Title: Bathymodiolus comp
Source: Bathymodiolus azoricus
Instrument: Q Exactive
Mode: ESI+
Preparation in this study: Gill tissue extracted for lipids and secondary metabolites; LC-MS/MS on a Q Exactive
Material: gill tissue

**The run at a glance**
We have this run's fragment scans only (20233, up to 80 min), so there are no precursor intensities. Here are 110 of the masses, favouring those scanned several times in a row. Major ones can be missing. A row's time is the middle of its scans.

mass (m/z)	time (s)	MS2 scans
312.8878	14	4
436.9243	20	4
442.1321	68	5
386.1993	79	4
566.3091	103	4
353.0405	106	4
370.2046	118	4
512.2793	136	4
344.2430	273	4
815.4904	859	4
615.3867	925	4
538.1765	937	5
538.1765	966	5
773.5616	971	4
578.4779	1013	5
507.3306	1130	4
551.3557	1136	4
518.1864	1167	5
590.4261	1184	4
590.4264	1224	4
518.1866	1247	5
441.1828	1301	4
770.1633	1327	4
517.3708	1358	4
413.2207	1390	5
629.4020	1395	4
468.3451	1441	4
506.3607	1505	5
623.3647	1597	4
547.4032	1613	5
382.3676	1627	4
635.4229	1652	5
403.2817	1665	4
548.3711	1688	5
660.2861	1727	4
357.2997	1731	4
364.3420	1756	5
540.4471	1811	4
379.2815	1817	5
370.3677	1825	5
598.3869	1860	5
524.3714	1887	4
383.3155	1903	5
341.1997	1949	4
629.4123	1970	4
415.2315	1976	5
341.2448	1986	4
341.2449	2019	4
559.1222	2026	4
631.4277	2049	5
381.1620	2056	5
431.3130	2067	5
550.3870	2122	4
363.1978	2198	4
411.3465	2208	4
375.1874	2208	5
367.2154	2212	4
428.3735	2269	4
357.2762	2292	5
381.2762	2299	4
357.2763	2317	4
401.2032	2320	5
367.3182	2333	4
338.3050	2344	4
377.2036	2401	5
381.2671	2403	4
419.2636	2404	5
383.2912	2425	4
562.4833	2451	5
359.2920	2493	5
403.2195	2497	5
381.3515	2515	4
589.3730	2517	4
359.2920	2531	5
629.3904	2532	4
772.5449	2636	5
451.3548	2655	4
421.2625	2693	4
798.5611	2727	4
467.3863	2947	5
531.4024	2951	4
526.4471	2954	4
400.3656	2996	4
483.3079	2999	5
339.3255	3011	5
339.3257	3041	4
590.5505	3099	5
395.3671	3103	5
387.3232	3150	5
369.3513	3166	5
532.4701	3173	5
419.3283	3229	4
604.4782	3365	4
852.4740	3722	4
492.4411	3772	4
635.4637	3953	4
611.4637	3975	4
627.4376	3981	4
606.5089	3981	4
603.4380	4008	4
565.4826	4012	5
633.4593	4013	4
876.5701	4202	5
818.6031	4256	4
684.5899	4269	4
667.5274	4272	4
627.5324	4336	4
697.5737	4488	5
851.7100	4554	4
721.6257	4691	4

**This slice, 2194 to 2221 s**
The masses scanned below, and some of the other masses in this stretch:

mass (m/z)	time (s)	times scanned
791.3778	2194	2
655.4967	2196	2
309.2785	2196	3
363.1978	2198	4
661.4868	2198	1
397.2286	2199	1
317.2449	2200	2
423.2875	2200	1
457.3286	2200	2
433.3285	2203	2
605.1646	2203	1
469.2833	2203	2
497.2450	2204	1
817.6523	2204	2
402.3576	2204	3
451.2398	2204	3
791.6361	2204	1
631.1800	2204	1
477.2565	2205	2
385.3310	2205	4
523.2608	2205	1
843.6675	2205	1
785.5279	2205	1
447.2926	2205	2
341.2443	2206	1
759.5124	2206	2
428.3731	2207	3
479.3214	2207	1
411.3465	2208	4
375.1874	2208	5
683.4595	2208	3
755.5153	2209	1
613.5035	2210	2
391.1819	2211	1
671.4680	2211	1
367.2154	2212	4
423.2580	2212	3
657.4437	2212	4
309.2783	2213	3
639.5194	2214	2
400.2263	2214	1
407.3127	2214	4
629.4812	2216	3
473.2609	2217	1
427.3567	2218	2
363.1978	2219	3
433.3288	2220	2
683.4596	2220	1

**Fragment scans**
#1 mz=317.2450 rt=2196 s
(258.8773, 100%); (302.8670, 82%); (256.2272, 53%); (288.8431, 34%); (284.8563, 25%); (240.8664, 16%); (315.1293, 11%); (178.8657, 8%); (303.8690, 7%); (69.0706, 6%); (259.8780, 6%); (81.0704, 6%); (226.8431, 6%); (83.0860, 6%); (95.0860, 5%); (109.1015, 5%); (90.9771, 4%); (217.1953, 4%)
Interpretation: Low-mass fragments fit 95.0860 C7H11+, 83.0860 C6H11+, 81.0704 C6H9+, 69.0706 C5H9+.

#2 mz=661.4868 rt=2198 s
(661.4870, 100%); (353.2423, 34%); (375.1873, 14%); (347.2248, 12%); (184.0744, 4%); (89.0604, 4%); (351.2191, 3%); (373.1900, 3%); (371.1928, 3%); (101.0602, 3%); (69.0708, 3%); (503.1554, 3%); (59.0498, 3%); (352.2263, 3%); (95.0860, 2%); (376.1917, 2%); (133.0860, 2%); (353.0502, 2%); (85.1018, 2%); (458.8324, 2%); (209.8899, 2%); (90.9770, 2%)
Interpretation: Low-mass fragments fit 133.0860 C6H13O3+, 101.0602 C5H9O2+, 95.0860 C7H11+, 89.0604 C4H9O2+, 85.1018 C6H13+, 59.0498 C3H7O+.

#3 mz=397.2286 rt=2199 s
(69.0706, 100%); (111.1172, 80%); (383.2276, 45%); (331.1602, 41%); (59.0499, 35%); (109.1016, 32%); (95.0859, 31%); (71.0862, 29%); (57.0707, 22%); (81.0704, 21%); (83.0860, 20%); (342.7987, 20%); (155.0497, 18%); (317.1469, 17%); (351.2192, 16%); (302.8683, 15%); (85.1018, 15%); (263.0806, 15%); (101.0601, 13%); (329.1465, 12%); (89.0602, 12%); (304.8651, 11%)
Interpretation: Ion formula probably C24H30FN2O2+. Estimated probability 0.51.
Peak formulas, by exact mass: 351.2192 C23H29NO2+• | 331.1602 C22H20FN2+ | 317.1469 C21H18FN2+ | 155.0497 C11H7O+ | 111.1172 C8H15+ | 109.1016 C8H13+ | 101.0601 C5H9O2+ | 95.0859 C7H11+ | 85.1018 C6H13+ | 83.0860 C6H11+ | 81.0704 C6H9+ | 71.0862 C5H11+ | 69.0706 C5H9+ | 59.0499 C3H7O+ | 57.0707 C4H9+

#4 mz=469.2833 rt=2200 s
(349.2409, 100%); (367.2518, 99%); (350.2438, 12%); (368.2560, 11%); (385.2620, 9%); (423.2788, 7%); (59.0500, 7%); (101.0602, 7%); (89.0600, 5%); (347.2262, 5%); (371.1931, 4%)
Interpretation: Low-mass fragments fit 101.0602 C5H9O2+, 89.0600 C4H9O2+.

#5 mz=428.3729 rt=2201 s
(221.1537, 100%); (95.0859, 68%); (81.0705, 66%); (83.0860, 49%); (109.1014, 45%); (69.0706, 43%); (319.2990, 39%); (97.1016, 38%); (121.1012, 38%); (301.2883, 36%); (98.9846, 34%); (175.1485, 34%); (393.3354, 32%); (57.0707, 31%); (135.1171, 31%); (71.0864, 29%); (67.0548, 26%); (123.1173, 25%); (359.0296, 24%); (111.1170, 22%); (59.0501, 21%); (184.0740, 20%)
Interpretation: Ion C25H50NO4+, likely [M+NH4]+ of C25H46O4; structure open. Estimated probability 0.98. Class: Glycerolipids.
Peak formulas, by exact mass: 221.1537 C14H21O2+ | 175.1485 C13H19+ | 135.1171 C10H15+ | 123.1173 C9H15+ | 121.1012 C9H13+ | 111.1170 C8H15+ | 109.1014 C8H13+ | 97.1016 C7H13+ | 95.0859 C7H11+ | 83.0860 C6H11+ | 81.0705 C6H9+ | 71.0864 C5H11+ | 69.0706 C5H9+ | 67.0548 C5H7+ | 59.0501 C3H7O+ | 57.0707 C4H9+

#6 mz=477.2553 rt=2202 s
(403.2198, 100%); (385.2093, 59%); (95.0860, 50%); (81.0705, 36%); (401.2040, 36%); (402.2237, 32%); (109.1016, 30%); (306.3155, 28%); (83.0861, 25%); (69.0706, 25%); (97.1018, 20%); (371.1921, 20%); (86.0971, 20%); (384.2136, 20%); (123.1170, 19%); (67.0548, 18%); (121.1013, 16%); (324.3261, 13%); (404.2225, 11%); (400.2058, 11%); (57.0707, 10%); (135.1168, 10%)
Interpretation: Losses from the precursor: C2H5NO2 to 402.2237. Low-mass fragments fit 135.1168 C10H15+, 123.1170 C9H15+, 121.1013 C9H13+, 109.1016 C8H13+, 97.1018 C7H13+, 95.0860 C7H11+, 86.0971 C5H12N+, 83.0861 C6H11+, 81.0705 C6H9+, 69.0706 C5H9+, 67.0548 C5H7+. Candidate ion formulas, none certain: C20H37N4O9+, score 0.15.

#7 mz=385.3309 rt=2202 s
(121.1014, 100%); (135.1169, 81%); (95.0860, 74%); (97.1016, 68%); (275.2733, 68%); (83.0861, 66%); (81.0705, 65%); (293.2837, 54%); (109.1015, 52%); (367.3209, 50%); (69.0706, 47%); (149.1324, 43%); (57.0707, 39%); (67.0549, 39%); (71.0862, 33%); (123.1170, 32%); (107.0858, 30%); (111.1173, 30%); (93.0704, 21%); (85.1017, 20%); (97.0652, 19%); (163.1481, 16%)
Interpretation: Ion C23H45O4+, likely [M+H]+ of C23H44O4; structure open. Estimated probability 0.94.
Peak formulas, by exact mass: 367.3209 C23H43O3+ (H2O lost) | 293.2837 C20H37O+ (C3H8O3 lost) | 275.2733 C20H35+ | 163.1481 C12H19+ | 149.1324 C11H17+ | 135.1169 C10H15+ | 123.1170 C9H15+ | 121.1014 C9H13+ | 111.1173 C8H15+ | 109.1015 C8H13+ | 107.0858 C8H11+ | 97.1016 C7H13+ | 97.0652 C6H9O+ | 95.0860 C7H11+ | 93.0704 C7H9+ | 85.1017 C6H13+ | 83.0861 C6H11+ | 81.0705 C6H9+ | 71.0862 C5H11+ | 69.0706 C5H9+ | 67.0549 C5H7+ | 57.0707 C4H9+

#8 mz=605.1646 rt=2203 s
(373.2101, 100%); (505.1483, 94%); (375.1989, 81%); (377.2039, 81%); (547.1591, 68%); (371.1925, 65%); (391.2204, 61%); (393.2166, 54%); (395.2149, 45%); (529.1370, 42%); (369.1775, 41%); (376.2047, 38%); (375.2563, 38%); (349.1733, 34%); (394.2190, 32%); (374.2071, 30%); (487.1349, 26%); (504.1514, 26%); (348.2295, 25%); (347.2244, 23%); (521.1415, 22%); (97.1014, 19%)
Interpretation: Low-mass fragments fit 97.1014 C7H13+.

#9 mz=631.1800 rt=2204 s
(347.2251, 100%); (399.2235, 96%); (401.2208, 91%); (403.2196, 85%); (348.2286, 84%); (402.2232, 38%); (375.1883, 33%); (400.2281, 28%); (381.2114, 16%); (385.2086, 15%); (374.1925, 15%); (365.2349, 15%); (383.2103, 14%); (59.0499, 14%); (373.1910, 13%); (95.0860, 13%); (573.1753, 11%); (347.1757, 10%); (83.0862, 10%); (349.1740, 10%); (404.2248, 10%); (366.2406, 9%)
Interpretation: Low-mass fragments fit 95.0860 C7H11+, 83.0862 C6H11+.

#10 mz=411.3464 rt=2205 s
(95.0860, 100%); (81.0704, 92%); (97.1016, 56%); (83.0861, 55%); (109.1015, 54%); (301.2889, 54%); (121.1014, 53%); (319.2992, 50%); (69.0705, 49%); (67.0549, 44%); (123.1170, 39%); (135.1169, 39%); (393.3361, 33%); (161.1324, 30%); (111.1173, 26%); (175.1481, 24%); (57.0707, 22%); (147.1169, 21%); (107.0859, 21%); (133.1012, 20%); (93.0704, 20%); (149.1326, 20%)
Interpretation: Comes out with scan 5, and the two masses fit one molecule, C25H46O4, as [M+NH4]+ there and [M+H]+ here. That would make the ion C25H47O4+.
Peak formulas, by exact mass: 393.3361 C25H45O3+ (H2O lost) | 301.2889 C22H37+ | 175.1481 C13H19+ | 161.1324 C12H17+ | 149.1326 C11H17+ | 147.1169 C11H15+ | 135.1169 C10H15+ | 133.1012 C10H13+ | 123.1170 C9H15+ | 121.1014 C9H13+ | 111.1173 C8H15+ | 109.1015 C8H13+ | 107.0859 C8H11+ | 97.1016 C7H13+ | 95.0860 C7H11+ | 93.0704 C7H9+ | 83.0861 C6H11+ | 81.0704 C6H9+ | 69.0705 C5H9+ | 67.0549 C5H7+ | 57.0707 C4H9+

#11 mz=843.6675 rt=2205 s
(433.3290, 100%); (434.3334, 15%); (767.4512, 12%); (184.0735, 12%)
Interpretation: Elutes with scan 5, and the two masses fit one molecule, C25H46O4, as [M+NH4]+ there and [2M+Na]+ here. A weak lead: MG 22:2, C25H46O4, [2M+Na]+. This ion alone may not settle the call. Estimated probability 0.84.
Peak formulas, by exact mass: 433.3290 C25H46NaO4+

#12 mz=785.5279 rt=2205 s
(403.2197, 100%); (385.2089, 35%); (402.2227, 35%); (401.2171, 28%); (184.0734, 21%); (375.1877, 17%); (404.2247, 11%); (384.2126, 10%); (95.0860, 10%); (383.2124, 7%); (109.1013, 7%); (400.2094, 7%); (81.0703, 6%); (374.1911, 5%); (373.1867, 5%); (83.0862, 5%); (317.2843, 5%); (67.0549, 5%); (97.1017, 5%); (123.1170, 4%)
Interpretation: Low-mass fragments fit 109.1013 C8H13+, 95.0860 C7H11+, 81.0703 C6H9+.

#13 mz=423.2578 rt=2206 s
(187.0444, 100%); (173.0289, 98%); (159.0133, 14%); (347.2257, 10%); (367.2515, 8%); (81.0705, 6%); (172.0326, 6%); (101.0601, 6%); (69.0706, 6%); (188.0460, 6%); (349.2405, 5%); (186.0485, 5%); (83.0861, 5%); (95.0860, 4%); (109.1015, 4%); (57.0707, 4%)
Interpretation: Low-mass fragments fit 101.0601 C5H9O2+, 81.0705 C6H9+, 69.0706 C5H9+.

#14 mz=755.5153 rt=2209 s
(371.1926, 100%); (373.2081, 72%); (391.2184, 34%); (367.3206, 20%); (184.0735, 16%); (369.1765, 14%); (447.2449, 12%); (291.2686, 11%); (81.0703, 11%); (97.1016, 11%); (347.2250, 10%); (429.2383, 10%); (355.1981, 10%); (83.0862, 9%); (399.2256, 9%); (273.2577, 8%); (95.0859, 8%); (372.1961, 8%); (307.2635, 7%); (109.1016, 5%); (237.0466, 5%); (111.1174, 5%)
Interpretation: Low-mass fragments fit 111.1174 C8H15+, 109.1016 C8H13+, 97.1016 C7H13+, 95.0859 C7H11+, 83.0862 C6H11+, 81.0703 C6H9+.

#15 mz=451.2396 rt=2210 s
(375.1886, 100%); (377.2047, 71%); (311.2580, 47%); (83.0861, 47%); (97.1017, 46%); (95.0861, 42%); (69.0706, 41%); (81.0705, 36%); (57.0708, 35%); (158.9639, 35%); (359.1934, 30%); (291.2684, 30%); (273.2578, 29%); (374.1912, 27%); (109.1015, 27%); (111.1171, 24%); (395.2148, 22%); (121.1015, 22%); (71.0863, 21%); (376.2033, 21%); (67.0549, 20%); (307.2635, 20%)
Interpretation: Low-mass fragments fit 121.1015 C9H13+, 111.1171 C8H15+, 109.1015 C8H13+, 97.1017 C7H13+, 95.0861 C7H11+, 83.0861 C6H11+, 81.0705 C6H9+, 71.0863 C5H11+, 69.0706 C5H9+, 67.0549 C5H7+.

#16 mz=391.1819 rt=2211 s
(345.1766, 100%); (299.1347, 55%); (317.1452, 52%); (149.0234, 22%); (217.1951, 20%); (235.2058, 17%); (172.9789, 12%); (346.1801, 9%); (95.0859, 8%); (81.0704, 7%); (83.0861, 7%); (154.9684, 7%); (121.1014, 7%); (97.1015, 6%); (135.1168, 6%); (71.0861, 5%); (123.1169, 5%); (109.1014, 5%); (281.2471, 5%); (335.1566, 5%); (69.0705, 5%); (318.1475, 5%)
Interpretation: Losses from the precursor: CH2O2 to 345.1766. Low-mass fragments fit 135.1168 C10H15+, 123.1169 C9H15+, 121.1014 C9H13+, 109.1014 C8H13+, 97.1015 C7H13+, 95.0859 C7H11+, 83.0861 C6H11+, 81.0704 C6H9+, 71.0861 C5H11+, 69.0705 C5H9+. Candidate ion formulas, none certain: C18H32ClN2O3S+, score 0.10.

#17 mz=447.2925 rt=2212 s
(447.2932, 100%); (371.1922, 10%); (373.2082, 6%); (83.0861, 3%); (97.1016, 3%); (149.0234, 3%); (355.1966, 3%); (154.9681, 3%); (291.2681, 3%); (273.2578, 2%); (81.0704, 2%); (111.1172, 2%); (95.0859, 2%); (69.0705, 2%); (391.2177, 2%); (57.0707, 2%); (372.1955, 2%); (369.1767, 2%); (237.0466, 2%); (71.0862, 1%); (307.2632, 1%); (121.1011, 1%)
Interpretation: Composition C21H44NaO8+; not identified further. Estimated probability 0.93. Class: Organooxygen compounds. This ion alone may not settle the call.
Peak formulas, by exact mass: 447.2932 precursor | 307.2632 C20H35O2+ | 291.2681 C20H35O+ | 273.2578 C20H33+ | 121.1011 C9H13+ | 111.1172 C8H15+ | 97.1016 C7H13+ | 95.0859 C7H11+ | 83.0861 C6H11+ | 81.0704 C6H9+ | 71.0862 C5H11+ | 69.0705 C5H9+ | 57.0707 C4H9+

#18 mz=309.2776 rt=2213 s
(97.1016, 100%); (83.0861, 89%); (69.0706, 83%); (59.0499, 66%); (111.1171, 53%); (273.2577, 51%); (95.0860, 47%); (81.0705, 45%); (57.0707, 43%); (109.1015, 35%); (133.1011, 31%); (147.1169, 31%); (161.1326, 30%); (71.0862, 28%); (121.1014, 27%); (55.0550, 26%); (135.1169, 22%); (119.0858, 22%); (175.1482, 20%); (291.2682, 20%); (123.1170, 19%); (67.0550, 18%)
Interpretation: Composition C20H37O2+; not identified further. Estimated probability 1.00. Class: Fatty Acyls.
Peak formulas, by exact mass: 291.2682 C20H35O+ (H2O lost) | 273.2577 C20H33+ (2 H2O lost) | 161.1326 C12H17+ | 147.1169 C11H15+ | 135.1169 C10H15+ | 133.1011 C10H13+ | 123.1170 C9H15+ | 121.1014 C9H13+ | 119.0858 C9H11+ | 111.1171 C8H15+ | 109.1015 C8H13+ | 97.1016 C7H13+ | 95.0860 C7H11+ | 83.0861 C6H11+ | 81.0705 C6H9+ | 71.0862 C5H11+ | 69.0706 C5H9+ | 67.0550 C5H7+ | 59.0499 C3H7O+ | 57.0707 C4H9+ | 55.0550 C4H7+

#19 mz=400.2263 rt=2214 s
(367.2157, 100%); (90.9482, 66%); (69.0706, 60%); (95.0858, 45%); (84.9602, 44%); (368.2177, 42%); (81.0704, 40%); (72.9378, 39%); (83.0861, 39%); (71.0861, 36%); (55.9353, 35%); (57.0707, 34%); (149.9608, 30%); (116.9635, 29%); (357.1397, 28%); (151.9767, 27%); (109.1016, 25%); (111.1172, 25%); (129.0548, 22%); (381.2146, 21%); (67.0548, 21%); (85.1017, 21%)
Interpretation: Low-mass fragments fit 129.0548 C6H9O3+, 111.1172 C8H15+, 109.1016 C8H13+, 95.0858 C7H11+, 85.1017 C6H13+, 83.0861 C6H11+, 81.0704 C6H9+, 71.0861 C5H11+, 69.0706 C5H9+, 67.0548 C5H7+.

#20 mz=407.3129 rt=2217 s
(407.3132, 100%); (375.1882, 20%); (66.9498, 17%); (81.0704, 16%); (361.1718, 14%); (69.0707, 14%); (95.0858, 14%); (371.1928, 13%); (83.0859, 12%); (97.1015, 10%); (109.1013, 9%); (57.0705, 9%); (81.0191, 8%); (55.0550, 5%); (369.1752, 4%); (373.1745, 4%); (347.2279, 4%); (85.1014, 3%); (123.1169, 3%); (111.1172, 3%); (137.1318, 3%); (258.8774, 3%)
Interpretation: Ion formula probably C23H44NaO4+. This ion alone may not settle the call. Estimated probability 0.60.
Peak formulas, by exact mass: 407.3132 precursor | 123.1169 C9H15+ | 111.1172 C8H15+ | 109.1013 C8H13+ | 97.1015 C7H13+ | 95.0858 C7H11+ | 85.1014 C6H13+ | 83.0859 C6H11+ | 81.0704 C6H9+ | 69.0707 C5H9+ | 57.0705 C4H9+ | 55.0550 C4H7+

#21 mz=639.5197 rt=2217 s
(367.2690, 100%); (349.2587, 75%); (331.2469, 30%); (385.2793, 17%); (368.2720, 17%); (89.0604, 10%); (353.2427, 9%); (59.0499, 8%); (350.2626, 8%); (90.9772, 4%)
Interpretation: Low-mass fragments fit 89.0604 C4H9O2+, 59.0499 C3H7O+.

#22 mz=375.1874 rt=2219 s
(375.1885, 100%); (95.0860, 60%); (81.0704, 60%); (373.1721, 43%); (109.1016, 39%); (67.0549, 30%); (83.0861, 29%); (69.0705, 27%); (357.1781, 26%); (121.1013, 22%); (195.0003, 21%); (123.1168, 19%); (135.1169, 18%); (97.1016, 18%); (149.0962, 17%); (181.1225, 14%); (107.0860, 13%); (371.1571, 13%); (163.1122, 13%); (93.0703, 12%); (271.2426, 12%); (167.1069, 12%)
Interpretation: Losses from the precursor: H2O to 357.1781. Candidate ion formulas, none certain: C15H27N4O7+, score 0.73; C21H25F2N2O2+, score 0.13. Top candidate: [M+H]+ of C15H26N4O7. Assuming C15H27N4O7+: assigned product ions: 357.1781 C15H25N4O6+, 181.1225 C11H17O2+, 167.1069 C10H15O2+, 163.1122 C11H15O+, 149.0962 C10H13O+, 135.1169 C10H15+, 123.1168 C9H15+, 121.1013 C9H13+, 109.1016 C8H13+, 107.0860 C8H11+, 97.1016 C7H13+, 95.0860 C7H11+, 93.0703 C7H9+, 83.0861 C6H11+, 81.0704 C6H9+, 69.0705 C5H9+, 67.0549 C5H7+.

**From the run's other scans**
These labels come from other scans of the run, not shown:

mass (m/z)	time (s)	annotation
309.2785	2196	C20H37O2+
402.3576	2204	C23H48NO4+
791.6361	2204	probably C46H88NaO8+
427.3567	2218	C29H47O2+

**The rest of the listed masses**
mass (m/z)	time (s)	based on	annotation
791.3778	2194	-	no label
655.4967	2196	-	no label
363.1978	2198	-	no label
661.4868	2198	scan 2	no label
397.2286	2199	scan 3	tentatively C24H30FN2O2+
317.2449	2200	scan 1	no label
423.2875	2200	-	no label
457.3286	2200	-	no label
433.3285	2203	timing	probably [M+Na]+ of the molecule that gives 843.6675 (tentatively MG 22:2)
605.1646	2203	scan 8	no label
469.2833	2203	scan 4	no label
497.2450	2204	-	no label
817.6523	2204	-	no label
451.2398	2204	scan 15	no label
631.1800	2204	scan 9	no label
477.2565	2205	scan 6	no label
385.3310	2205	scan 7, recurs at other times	probably C23H44O4 [M+H]+ (perhaps background, or a peak's tail)
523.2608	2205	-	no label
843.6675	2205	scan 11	tentatively MG 22:2, C25H46O4 [2M+Na]+
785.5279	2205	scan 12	no label
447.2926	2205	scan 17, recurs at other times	probably C21H44NaO8+ (perhaps background, or a peak's tail)
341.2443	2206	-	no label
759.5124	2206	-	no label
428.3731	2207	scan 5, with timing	probably [M+NH4]+ of the molecule that gives 843.6675 (tentatively MG 22:2)
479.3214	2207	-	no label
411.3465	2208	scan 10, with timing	probably [M+H]+ of the molecule that gives 843.6675 (tentatively MG 22:2)
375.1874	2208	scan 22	no label
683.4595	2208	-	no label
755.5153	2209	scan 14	no label
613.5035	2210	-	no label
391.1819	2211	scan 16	no label
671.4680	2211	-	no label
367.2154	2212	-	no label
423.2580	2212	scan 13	no label
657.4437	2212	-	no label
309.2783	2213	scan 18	C20H37O2+
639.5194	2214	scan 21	no label
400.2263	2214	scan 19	no label
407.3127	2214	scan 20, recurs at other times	tentatively C23H44NaO4+ (perhaps background, or a peak's tail)
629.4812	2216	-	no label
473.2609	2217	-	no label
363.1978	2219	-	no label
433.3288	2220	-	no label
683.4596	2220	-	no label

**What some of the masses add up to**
- At 2205 s, 4 masses probably come from one molecule, tentatively MG 22:2 (C25H46O4): 843.6675 [2M+Na]+, 411.3465 [M+H]+, 433.3285 [M+Na]+ and 428.3731 [M+NH4]+.